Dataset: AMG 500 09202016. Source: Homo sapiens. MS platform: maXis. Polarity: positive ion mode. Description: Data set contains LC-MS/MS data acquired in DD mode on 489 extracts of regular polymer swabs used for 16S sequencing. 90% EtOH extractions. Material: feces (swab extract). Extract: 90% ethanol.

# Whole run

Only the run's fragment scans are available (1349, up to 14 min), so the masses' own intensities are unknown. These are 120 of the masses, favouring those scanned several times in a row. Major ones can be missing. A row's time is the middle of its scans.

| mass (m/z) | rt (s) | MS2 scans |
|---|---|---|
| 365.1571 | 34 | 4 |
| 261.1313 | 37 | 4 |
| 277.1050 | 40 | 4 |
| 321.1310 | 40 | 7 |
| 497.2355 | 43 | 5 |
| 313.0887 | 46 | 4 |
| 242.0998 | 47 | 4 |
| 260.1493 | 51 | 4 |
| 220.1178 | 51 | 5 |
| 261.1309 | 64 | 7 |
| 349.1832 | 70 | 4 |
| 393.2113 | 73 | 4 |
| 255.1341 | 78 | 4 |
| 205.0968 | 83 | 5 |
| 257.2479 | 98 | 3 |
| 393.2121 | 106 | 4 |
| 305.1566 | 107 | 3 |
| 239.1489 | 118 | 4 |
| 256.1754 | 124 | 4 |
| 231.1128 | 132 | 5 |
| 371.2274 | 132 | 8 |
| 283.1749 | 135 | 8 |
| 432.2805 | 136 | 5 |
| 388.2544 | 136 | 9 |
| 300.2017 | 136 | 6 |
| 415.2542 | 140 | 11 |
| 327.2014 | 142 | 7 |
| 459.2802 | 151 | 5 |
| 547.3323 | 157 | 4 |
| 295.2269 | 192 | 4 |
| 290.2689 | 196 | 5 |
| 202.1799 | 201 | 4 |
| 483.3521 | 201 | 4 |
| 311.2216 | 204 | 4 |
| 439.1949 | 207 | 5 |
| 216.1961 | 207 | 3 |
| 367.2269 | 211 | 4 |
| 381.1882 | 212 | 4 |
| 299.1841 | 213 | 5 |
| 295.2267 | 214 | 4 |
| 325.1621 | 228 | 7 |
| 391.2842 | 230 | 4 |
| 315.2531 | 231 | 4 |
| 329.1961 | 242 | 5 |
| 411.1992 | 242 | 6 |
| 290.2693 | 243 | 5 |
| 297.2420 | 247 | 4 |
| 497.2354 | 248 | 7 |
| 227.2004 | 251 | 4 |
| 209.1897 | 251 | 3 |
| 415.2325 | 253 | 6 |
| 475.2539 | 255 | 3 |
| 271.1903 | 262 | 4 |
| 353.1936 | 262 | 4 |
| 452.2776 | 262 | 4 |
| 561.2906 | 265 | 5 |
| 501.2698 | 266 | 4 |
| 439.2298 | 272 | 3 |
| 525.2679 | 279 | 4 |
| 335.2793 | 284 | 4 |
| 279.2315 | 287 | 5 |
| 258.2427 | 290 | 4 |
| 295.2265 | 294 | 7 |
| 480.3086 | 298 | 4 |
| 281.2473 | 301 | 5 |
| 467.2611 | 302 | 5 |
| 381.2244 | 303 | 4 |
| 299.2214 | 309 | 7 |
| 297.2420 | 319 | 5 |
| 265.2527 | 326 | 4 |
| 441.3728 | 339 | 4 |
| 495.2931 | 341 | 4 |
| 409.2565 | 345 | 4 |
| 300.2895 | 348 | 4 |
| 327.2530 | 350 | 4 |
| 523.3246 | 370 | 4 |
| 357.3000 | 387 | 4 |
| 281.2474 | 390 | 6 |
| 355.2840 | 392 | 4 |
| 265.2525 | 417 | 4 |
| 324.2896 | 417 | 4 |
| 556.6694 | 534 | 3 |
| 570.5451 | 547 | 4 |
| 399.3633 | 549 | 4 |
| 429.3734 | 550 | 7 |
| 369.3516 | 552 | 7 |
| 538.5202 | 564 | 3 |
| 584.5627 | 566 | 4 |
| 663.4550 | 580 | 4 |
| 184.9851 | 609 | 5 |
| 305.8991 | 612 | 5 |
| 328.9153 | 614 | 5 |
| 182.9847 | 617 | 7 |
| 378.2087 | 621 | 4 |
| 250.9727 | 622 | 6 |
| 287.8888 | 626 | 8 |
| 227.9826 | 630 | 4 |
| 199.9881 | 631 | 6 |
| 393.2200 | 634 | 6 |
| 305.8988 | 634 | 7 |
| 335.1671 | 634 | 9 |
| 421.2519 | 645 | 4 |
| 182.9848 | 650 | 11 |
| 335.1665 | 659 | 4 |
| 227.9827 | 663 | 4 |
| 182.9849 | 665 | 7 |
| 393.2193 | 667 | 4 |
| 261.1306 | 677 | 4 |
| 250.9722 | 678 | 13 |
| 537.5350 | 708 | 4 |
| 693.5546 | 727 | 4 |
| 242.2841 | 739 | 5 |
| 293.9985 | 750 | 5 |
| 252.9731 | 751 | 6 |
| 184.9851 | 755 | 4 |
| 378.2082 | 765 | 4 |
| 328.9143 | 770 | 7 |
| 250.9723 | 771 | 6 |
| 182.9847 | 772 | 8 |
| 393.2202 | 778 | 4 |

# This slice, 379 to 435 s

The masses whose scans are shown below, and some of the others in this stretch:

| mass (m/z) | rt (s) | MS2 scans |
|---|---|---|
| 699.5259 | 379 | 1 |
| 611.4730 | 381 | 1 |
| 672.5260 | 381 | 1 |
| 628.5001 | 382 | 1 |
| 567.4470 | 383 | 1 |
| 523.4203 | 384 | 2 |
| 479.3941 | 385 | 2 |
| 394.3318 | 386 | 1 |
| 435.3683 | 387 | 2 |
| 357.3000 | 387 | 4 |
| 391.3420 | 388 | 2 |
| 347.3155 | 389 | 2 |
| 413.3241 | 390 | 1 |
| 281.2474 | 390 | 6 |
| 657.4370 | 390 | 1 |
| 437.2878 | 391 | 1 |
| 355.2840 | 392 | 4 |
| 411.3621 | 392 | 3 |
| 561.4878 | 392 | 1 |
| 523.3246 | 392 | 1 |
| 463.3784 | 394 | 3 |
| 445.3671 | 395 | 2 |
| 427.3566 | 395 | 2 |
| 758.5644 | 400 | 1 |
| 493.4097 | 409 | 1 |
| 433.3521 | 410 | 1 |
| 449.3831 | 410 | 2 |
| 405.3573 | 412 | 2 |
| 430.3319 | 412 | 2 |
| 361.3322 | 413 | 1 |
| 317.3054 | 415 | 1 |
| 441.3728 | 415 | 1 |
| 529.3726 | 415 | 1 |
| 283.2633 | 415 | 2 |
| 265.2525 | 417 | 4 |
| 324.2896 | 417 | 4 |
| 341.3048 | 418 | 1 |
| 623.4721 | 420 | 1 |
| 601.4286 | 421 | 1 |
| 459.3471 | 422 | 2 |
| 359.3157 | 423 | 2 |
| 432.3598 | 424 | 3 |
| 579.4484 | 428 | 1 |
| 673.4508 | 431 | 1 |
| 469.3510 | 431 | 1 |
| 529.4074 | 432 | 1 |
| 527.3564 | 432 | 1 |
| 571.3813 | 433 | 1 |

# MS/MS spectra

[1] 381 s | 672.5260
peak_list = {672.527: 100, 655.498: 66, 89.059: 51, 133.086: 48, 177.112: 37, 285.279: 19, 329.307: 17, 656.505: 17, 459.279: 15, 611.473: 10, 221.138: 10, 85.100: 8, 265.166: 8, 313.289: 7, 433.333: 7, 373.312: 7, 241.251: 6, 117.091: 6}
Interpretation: Losses from the precursor: NH3 to 655.498. Fragments with one fitting formula: 133.086 C6H13O3+, 117.091 C6H13O2+, 89.059 C4H9O2+. Often a marker: 133.086 (polyethylene glycol unit), 89.059 (polyethylene glycol unit); isomers are possible. Formula: undetermined. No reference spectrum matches.

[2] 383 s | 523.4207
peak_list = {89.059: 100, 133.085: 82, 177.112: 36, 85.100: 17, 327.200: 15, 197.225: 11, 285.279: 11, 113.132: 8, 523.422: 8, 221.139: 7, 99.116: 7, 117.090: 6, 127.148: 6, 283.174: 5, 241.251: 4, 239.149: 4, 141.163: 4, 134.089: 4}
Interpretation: Ion C28H59O8+, likely [M+H]+ of C28H58O8; structure open. Class: Organooxygen compounds.
Fragment ions:
- 85.100 = C6H13+
- 99.116 = C7H15+
- 113.132 = C8H17+
- 117.090 = C6H13O2+
- 127.148 = C9H19+
- 141.163 = C10H21+
- 197.225 = C14H29+
- 241.251 = C16H33O+
- 283.174 = C12H27O7+
- 285.279 = C18H37O2+
- 327.200 = C14H31O8+
- 523.422 = C28H59O8+ (precursor)
Ranked candidates for C28H58O8 [M+H]+:
- 0.45 CCCCCCCCCCCCCCOCCOCCOCCOCCOCCOCCOCCO
- 0.55 other

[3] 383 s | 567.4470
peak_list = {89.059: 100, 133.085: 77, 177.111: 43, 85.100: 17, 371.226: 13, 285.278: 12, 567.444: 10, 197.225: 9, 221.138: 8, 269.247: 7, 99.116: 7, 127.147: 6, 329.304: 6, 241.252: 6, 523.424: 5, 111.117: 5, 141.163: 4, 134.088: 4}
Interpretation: Ion C30H63O9+, likely [M+H]+ of C30H62O9; structure open. Class: Organooxygen compounds.
Fragment ions:
- 85.100 = C6H13+
- 89.059 = C4H9O2+
- 99.116 = C7H15+
- 111.117 = C8H15+
- 127.147 = C9H19+
- 133.085 = C6H13O3+
- 141.163 = C10H21+
- 177.111 = C8H17O4+
- 197.225 = C14H29+
- 241.252 = C16H33O+
- 269.247 = C17H33O2+
- 285.278 = C18H37O2+
- 329.304 = C20H41O3+
- 371.226 = C16H35O9+
- 567.444 = C30H63O9+ (precursor)
Ranked candidates for C30H62O9 [M+H]+:
- 0.49 CCCCCCCCCCCCCCOCCOCCOCCOCCOCCOCCOCCOCCO
- 0.51 other

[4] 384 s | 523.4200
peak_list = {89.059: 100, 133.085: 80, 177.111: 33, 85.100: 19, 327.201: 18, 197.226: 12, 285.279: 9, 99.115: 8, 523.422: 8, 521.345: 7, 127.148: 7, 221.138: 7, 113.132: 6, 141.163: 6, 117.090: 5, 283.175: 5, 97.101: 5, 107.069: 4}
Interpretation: Ion C28H59O8+, likely [M+H]+ of C28H58O8; structure open.
Fragment ions:
- 85.100 = C6H13+
- 97.101 = C7H13+
- 107.069 = C4H11O3+
- 113.132 = C8H17+
- 117.090 = C6H13O2+
- 127.148 = C9H19+
- 141.163 = C10H21+
- 197.226 = C14H29+
- 327.201 = C14H31O8+
- 523.422 = C28H59O8+ (precursor)
Ranked candidates for C28H58O8 [M+H]+:
- 0.45 CCCCCCCCCCCCCCOCCOCCOCCOCCOCCOCCOCCO
- 0.55 other

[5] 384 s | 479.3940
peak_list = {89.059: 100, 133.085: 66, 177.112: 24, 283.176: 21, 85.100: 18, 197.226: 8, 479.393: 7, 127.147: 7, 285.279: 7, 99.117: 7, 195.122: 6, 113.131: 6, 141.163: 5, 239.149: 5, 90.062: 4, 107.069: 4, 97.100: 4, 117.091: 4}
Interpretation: Ion C26H55O7+, likely [M+H]+ of C26H54O7; structure open. Class: Organooxygen compounds.
Fragment ions:
- 85.100 = C6H13+
- 99.117 = C7H15+
- 107.069 = C4H11O3+
- 113.131 = C8H17+
- 127.147 = C9H19+
- 141.163 = C10H21+
- 195.122 = C8H19O5+
- 197.226 = C14H29+
- 239.149 = C10H23O6+
- 479.393 = C26H55O7+ (precursor)
Ranked candidates for C26H54O7 [M+H]+:
- 0.47 3,6,9,12,15,18-Hexaoxadotriacontan-1-ol, CCCCCCCCCCCCCCOCCOCCOCCOCCOCCOCCO
- 0.53 other

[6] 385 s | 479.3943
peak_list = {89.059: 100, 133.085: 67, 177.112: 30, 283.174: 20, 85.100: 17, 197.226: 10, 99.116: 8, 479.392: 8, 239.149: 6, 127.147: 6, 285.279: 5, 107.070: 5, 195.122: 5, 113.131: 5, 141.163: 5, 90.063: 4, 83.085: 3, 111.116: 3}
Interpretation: Ion C26H55O7+, likely [M+H]+ of C26H54O7; structure open.
Fragment ions:
- 85.100 = C6H13+
- 99.116 = C7H15+
- 107.070 = C4H11O3+
- 113.131 = C8H17+
- 127.147 = C9H19+
- 141.163 = C10H21+
- 195.122 = C8H19O5+
- 197.226 = C14H29+
- 283.174 = C12H27O7+
- 479.392 = C26H55O7+ (precursor)
Ranked candidates for C26H54O7 [M+H]+:
- 0.47 3,6,9,12,15,18-Hexaoxadotriacontan-1-ol, CCCCCCCCCCCCCCOCCOCCOCCOCCOCCOCCO
- 0.53 other

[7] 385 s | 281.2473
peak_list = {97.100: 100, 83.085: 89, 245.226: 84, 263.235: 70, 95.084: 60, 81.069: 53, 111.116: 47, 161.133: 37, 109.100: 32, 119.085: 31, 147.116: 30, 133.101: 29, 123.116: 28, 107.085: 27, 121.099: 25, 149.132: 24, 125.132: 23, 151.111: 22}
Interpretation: Ion C18H33O2+, likely [M+H]+ of C18H32O2; structure open. Class: Fatty Acyls.
Fragment ions:
- 81.069 = C6H9+
- 83.085 = C6H11+
- 95.084 = C7H11+
- 97.100 = C7H13+
- 107.085 = C8H11+
- 109.100 = C8H13+
- 111.116 = C8H15+
- 119.085 = C9H11+
- 123.116 = C9H15+
- 125.132 = C9H17+
- 133.101 = C10H13+
- 147.116 = C11H15+
- 149.132 = C11H17+
- 151.111 = C10H15O+
- 245.226 = C18H29+ (loss of 2 H2O)
- 263.235 = C18H31O+ (loss of H2O)

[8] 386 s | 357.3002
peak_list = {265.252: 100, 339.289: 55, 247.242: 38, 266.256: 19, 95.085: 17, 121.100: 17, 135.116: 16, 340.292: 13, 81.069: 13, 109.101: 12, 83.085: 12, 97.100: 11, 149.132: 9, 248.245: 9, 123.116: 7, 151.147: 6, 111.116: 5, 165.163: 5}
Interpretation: C21H40O4, seen as [M+H]+: MG 18:1. Belongs to monoacylglycerol.
Fragment ions:
- 81.069 = C6H9+
- 83.085 = C6H11+
- 95.085 = C7H11+
- 97.100 = C7H13+
- 109.101 = C8H13+
- 111.116 = C8H15+
- 121.100 = C9H13+
- 123.116 = C9H15+
- 135.116 = C10H15+
- 149.132 = C11H17+
- 151.147 = C11H19+
- 165.163 = C12H21+
- 247.242 = C18H31+
- 265.252 = C18H33O+ (loss of C3H8O3)

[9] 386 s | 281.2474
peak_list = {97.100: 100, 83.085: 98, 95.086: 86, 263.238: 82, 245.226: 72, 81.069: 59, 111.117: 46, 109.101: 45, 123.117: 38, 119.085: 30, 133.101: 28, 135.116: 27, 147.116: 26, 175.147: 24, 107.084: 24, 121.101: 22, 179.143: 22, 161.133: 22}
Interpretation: Composition C18H33O2+; not identified further.
Fragment ions:
- 81.069 = C6H9+
- 83.085 = C6H11+
- 95.086 = C7H11+
- 97.100 = C7H13+
- 109.101 = C8H13+
- 111.117 = C8H15+
- 119.085 = C9H11+
- 121.101 = C9H13+
- 123.117 = C9H15+
- 133.101 = C10H13+
- 135.116 = C10H15+
- 147.116 = C11H15+
- 179.143 = C12H19O+
- 245.226 = C18H29+ (loss of 2 H2O)

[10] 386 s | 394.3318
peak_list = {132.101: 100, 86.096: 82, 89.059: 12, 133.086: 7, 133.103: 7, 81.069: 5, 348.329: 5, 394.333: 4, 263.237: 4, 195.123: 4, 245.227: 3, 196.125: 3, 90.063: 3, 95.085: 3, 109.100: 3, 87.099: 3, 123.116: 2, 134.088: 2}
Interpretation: Tentatively the lipid FA 18:2 amide of leucine (C24H43NO3, [M+H]+).
Fragment ions:
- 81.069 = C6H9+
- 86.096 = C5H12N+
- 132.101 = C6H14NO2+
- 394.333 = C24H44NO3+ (precursor)

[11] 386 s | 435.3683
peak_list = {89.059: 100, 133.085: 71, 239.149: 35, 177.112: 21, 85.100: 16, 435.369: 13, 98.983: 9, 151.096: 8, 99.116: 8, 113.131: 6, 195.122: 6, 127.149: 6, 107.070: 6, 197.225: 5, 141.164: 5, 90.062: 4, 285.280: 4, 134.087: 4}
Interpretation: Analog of Laureth-5 (CCCCCCCCCCCCOCCOCCOCCOCCOCCO); mass difference +28.0313, +C2H4. That gives C24H50O6 ([M+H]+). Probably C2H4 more (chain two carbons longer, or two methyls); the site is not known. The link is tentative.
Fragment ions:
- 85.100 = C6H13+
- 99.116 = C7H15+
- 113.131 = C8H17+
- 141.164 = C10H21+
- 151.096 = C6H15O4+
- 195.122 = C8H19O5+
- 197.225 = C14H29+
- 239.149 = C10H23O6+
- 435.369 = C24H51O6+ (precursor)

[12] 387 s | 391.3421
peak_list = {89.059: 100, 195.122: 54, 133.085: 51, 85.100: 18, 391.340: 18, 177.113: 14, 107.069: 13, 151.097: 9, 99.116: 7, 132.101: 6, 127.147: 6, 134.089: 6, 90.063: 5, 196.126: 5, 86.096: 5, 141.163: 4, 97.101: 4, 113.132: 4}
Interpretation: Level 3: related to the [M+H]+ ion of 3,6,9,12-Tetraoxatetracosan-1-ol, CCCCCCCCCCCCOCCOCCOCCOCCO, with +C2H4 (+28.0313 Da). Formula C22H46O5, [M+H]+. Suggests C2H4 more (chain two carbons longer, or two methyls). Treat the relationship as a lead only.
Fragment ions:
- 85.100 = C6H13+
- 97.101 = C7H13+
- 99.116 = C7H15+
- 107.069 = C4H11O3+
- 113.132 = C8H17+
- 127.147 = C9H19+
- 141.163 = C10H21+
- 151.097 = C6H15O4+
- 195.122 = C8H19O5+
- 391.340 = C22H47O5+ (precursor)

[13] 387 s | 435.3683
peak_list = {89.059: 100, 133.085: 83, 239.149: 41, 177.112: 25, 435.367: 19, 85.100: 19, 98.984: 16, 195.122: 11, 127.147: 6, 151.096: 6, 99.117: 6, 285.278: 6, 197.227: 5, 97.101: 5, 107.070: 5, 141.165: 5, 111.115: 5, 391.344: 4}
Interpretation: Ion C24H51O6+, likely [M+H]+ of C24H50O6; structure open. Class: Organooxygen compounds.
Fragment ions:
- 85.100 = C6H13+
- 97.101 = C7H13+
- 99.117 = C7H15+
- 107.070 = C4H11O3+
- 127.147 = C9H19+
- 151.096 = C6H15O4+
- 195.122 = C8H19O5+
- 285.278 = C18H37O2+
- 435.367 = C24H51O6+ (precursor)
Ranked candidates for C24H50O6 [M+H]+:
- 0.47 CCCCCCCCCCCCCCOCCOCCOCCOCCOCCO
- 0.53 other

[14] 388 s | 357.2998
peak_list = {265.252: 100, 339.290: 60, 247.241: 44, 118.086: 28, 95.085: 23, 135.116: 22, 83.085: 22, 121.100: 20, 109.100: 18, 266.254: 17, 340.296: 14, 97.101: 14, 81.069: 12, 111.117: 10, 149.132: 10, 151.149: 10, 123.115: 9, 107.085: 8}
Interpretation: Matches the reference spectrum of MG 18:1: C21H40O4, ion [M+H]+.
Fragment ions:
- 81.069 = C6H9+
- 83.085 = C6H11+
- 95.085 = C7H11+
- 97.101 = C7H13+
- 107.085 = C8H11+
- 109.100 = C8H13+
- 111.117 = C8H15+
- 121.100 = C9H13+
- 123.115 = C9H15+
- 135.116 = C10H15+
- 149.132 = C11H17+
- 247.241 = C18H31+
- 265.252 = C18H33O+ (loss of C3H8O3)

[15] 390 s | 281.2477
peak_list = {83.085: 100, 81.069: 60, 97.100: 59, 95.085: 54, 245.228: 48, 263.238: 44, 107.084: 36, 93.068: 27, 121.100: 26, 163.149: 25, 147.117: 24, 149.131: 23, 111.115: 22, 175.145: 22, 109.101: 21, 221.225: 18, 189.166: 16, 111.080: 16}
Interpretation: Composition C18H33O2+; not identified further. Class: Fatty Acyls.
Fragment ions:
- 81.069 = C6H9+
- 83.085 = C6H11+
- 95.085 = C7H11+
- 97.100 = C7H13+
- 107.084 = C8H11+
- 109.101 = C8H13+
- 111.080 = C7H11O+
- 121.100 = C9H13+
- 147.117 = C11H15+
- 149.131 = C11H17+
- 221.225 = C16H29+ (loss of C2H4O2)

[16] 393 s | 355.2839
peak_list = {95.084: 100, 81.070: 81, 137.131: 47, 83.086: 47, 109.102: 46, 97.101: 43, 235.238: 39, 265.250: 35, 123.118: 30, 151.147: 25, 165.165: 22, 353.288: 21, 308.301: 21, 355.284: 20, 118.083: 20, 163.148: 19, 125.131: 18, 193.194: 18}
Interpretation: Composition C21H39O4+; not identified further.
Fragment ions:
- 81.070 = C6H9+
- 83.086 = C6H11+
- 95.084 = C7H11+
- 97.101 = C7H13+
- 125.131 = C9H17+
- 137.131 = C10H17+
- 151.147 = C11H19+
- 163.148 = C12H19+
- 193.194 = C14H25+
- 265.250 = C18H33O+ (loss of C3H6O3)
- 355.284 = C21H39O4+ (precursor)

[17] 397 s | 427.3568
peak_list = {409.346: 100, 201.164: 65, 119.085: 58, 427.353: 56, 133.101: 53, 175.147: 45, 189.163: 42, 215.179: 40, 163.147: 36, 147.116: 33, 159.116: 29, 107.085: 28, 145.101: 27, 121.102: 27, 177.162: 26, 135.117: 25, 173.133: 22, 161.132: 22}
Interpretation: Composition C29H47O2+; not identified further.
Fragment ions:
- 107.085 = C8H11+
- 119.085 = C9H11+
- 133.101 = C10H13+
- 145.101 = C11H13+
- 147.116 = C11H15+
- 159.116 = C12H15+
- 161.132 = C12H17+
- 163.147 = C12H19+
- 175.147 = C13H19+
- 177.162 = C13H21+
- 189.163 = C14H21+
- 201.164 = C15H21+
- 215.179 = C16H23+
- 409.346 = C29H45O+ (loss of H2O)
- 427.353 = C29H47O2+ (precursor)

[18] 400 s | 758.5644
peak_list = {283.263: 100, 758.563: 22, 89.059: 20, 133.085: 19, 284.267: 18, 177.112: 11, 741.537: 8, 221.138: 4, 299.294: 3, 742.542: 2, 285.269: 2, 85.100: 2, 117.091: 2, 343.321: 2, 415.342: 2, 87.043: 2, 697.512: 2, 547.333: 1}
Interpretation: Composition C38H80NO13+; not identified further.

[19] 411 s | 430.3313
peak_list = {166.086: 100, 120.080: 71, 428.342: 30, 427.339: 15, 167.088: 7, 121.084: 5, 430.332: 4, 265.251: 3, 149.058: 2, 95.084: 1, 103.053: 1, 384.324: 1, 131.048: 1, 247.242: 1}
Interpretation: Tentatively the lipid FA 18:1 amide of phenylalanine (C27H43NO3, [M+H]+).
Fragment ions:
- 120.080 = C8H10N+
- 166.086 = C9H12NO2+
- 430.332 = C27H44NO3+ (precursor)

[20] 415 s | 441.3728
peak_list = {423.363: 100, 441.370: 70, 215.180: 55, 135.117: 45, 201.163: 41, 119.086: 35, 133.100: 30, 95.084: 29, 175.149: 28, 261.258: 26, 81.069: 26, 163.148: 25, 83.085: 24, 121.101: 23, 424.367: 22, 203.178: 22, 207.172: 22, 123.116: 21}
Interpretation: Composition C30H49O2+; not identified further. Class: Prenol lipids.
Fragment ions:
- 81.069 = C6H9+
- 83.085 = C6H11+
- 95.084 = C7H11+
- 119.086 = C9H11+
- 121.101 = C9H13+
- 123.116 = C9H15+
- 133.100 = C10H13+
- 135.117 = C10H15+
- 163.148 = C12H19+
- 201.163 = C15H21+
- 203.178 = C15H23+
- 207.172 = C14H23O+
Ranked candidates:
- 0.07 Protopanaxatriol, CC(C)=CCCC(C)(O)C1CCC2(C)C1C(O)CC1C3(C)CCC(O)C(C)(C)C3C(O)CC12C as [M+H-2H2O]+
- 0.03 Soyaspongenol C, CC1(C)C=CC2(C)CCC3(C)C(=CCC4C5(C)CCC(O)C(C)(CO)C5CCC43C)C2C1 as [M+H]+
- 0.90 other

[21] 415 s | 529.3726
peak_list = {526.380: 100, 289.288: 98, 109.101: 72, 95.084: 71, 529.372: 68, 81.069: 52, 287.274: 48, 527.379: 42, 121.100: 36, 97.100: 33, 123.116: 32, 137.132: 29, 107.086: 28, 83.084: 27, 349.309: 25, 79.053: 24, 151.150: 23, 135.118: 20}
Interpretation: Losses from the precursor: C6H12O6 to 349.309. Fragments with one fitting formula: 137.132 C10H17+, 123.116 C9H15+, 109.101 C8H13+, 97.100 C7H13+, 95.084 C7H11+, 79.053 C6H7+. Formula: undetermined. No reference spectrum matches.

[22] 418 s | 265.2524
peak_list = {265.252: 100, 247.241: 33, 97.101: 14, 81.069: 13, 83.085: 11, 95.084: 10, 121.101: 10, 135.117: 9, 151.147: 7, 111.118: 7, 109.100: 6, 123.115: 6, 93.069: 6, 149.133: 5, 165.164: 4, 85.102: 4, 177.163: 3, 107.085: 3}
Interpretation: Composition C18H33O+; not identified further. Class: Fatty Acyls.
Fragment ions:
- 81.069 = C6H9+
- 83.085 = C6H11+
- 93.069 = C7H9+
- 95.084 = C7H11+
- 97.101 = C7H13+
- 107.085 = C8H11+
- 109.100 = C8H13+
- 121.101 = C9H13+
- 123.115 = C9H15+
- 135.117 = C10H15+
- 149.133 = C11H17+
- 151.147 = C11H19+
- 177.163 = C13H21+ (loss of C5H12O)
- 247.241 = C18H31+ (loss of H2O)
- 265.252 = C18H33O+ (precursor)

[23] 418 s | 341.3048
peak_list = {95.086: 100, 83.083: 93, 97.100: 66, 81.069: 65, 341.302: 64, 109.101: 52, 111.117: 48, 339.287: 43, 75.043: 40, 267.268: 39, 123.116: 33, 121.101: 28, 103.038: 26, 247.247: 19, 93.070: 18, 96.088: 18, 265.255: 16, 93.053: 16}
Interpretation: Ion C21H41O3+, likely [M+H]+ of C21H40O3; structure open.
Fragment ions:
- 75.043 = C3H7O2+
- 81.069 = C6H9+
- 93.070 = C7H9+
- 95.086 = C7H11+
- 97.100 = C7H13+
- 103.038 = C4H7O3+
- 109.101 = C8H13+
- 111.117 = C8H15+
- 121.101 = C9H13+
- 123.116 = C9H15+
- 341.302 = C21H41O3+ (precursor)

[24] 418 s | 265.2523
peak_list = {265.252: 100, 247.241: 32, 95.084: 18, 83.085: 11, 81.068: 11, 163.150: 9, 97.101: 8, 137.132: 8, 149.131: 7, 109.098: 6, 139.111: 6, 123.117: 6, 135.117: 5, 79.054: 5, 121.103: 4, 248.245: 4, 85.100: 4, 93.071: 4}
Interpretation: Composition C18H33O+; not identified further.
Fragment ions:
- 79.054 = C6H7+
- 83.085 = C6H11+
- 85.100 = C6H13+
- 95.084 = C7H11+
- 97.101 = C7H13+
- 123.117 = C9H15+
- 135.117 = C10H15+
- 137.132 = C10H17+
- 139.111 = C9H15O+
- 149.131 = C11H17+
- 247.241 = C18H31+ (loss of H2O)
- 265.252 = C18H33O+ (precursor)

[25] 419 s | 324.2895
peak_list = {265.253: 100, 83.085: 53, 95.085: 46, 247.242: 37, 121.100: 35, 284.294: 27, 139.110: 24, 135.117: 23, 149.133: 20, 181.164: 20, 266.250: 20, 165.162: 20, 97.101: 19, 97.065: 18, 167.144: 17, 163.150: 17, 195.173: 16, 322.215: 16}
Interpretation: Composition C20H38NO2+; not identified further.
Fragment ions:
- 83.085 = C6H11+
- 95.085 = C7H11+
- 97.065 = C6H9O+
- 97.101 = C7H13+
- 121.100 = C9H13+
- 135.117 = C10H15+
- 139.110 = C9H15O+
- 149.133 = C11H17+
- 195.173 = C13H23O+
- 247.242 = C18H31+ (loss of C2H7NO2)

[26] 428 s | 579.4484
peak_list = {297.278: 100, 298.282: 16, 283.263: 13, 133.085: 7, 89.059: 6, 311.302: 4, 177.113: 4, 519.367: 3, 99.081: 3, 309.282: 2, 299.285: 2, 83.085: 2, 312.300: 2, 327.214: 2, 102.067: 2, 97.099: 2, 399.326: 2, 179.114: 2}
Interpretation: Fragments with one fitting formula: 133.085 C6H13O3+, 89.059 C4H9O2+. Formula: undetermined. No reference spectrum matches.

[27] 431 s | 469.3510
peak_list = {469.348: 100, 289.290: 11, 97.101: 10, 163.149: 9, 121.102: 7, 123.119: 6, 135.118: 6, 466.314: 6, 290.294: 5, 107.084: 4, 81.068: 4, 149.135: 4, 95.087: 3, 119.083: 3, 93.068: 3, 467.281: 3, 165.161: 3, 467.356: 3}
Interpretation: Best ion formula, uncertain: C27H49O6+. A better scan would help confirm this.

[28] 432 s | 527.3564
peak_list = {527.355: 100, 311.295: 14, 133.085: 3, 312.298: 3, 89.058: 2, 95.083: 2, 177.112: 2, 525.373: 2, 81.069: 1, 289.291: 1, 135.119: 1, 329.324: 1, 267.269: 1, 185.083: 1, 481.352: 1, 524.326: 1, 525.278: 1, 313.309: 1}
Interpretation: Fragments with one fitting formula: 133.085 C6H13O3+, 81.069 C6H9+. Often a marker: 133.085 (polyethylene glycol unit); isomers are possible. Formula: undetermined. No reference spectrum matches.

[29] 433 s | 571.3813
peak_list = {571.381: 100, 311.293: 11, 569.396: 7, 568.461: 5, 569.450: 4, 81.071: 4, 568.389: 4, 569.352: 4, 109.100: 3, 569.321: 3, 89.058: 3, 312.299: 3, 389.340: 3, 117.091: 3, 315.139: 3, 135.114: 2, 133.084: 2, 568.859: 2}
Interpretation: Formula: undetermined. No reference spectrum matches.

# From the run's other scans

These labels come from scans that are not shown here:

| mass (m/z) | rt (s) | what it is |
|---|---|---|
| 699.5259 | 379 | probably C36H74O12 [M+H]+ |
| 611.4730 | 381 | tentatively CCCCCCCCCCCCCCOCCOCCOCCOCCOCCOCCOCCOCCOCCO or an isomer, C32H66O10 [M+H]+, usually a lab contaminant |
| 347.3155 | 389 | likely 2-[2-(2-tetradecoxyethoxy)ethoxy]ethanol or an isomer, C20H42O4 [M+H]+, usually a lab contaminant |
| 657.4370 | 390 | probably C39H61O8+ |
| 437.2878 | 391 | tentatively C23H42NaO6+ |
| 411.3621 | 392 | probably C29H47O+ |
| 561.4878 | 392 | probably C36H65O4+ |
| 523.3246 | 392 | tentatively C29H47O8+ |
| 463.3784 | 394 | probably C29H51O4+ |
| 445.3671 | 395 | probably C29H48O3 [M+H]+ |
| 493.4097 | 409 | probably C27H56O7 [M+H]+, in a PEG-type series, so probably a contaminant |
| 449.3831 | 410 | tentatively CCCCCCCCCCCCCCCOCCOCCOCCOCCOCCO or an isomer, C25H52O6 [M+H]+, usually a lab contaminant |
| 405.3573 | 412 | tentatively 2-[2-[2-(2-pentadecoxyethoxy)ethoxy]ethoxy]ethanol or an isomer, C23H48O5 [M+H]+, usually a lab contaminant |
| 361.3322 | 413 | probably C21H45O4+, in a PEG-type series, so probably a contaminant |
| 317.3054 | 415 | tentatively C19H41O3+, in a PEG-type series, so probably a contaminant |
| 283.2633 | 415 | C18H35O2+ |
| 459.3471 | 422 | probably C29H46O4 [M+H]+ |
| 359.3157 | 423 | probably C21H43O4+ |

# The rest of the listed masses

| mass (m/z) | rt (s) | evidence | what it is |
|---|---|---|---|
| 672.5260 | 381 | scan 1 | no label |
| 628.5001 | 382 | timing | probably [M+NH4]+ of the molecule that gives 611.4730 (tentatively CCCCCCCCCCCCCCOCCOCCOCCOCCOCCOCCOCCOCCOCCO or an isomer), usually a lab contaminant |
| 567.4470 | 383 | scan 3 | probably C30H62O9 [M+H]+, in a PEG-type series, so probably a contaminant |
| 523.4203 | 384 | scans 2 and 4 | probably C28H58O8 [M+H]+, in a PEG-type series, so probably a contaminant |
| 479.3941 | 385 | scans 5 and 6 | probably C26H54O7 [M+H]+, in a PEG-type series, so probably a contaminant |
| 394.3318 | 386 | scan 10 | tentatively FA 18:2 amide of leucine, C24H43NO3 [M+H]+ |
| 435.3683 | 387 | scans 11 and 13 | probably C24H50O6 [M+H]+, in a PEG-type series, so probably a contaminant |
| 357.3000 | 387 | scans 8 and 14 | putatively MG 18:1, C21H40O4 [M+H]+ |
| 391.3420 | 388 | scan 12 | probably C22H46O5 [M+H]+, in a PEG-type series, so probably a contaminant |
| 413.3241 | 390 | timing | probably [M+Na]+ of the molecule that gives 391.3420 (C22H46O5), in a PEG-type series, so probably a contaminant |
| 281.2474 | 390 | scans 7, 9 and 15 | probably C18H32O2 [M+H]+ |
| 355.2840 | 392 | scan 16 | C21H39O4+ |
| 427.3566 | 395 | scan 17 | C29H47O2+ |
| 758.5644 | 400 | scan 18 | probably C38H80NO13+ |
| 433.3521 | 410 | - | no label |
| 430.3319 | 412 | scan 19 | tentatively FA 18:1 amide of phenylalanine, C27H43NO3 [M+H]+ |
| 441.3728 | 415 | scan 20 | C30H49O2+ |
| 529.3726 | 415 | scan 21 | no label |
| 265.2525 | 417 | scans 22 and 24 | C18H33O+ |
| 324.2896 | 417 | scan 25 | C20H38NO2+ |
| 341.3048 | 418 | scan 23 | probably C21H40O3 [M+H]+ |
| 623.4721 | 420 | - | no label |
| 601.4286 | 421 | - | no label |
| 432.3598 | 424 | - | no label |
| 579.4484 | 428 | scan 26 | no label |
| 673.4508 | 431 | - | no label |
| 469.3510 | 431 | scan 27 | tentatively C27H49O6+ |
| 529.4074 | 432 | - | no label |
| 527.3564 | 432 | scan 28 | no label |
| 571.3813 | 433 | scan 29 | no label |

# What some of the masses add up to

- At 381 s, 2 masses probably come from one molecule, tentatively CCCCCCCCCCCCCCOCCOCCOCCOCCOCCOCCOCCOCCOCCO or an isomer (C32H66O10), usually a lab contaminant: 611.4730 [M+H]+ and 628.5001 [M+NH4]+.
- At 388 s, 2 masses probably come from one molecule, C22H46O5, in a PEG-type series, so probably a contaminant: 391.3420 [M+H]+ and 413.3241 [M+Na]+.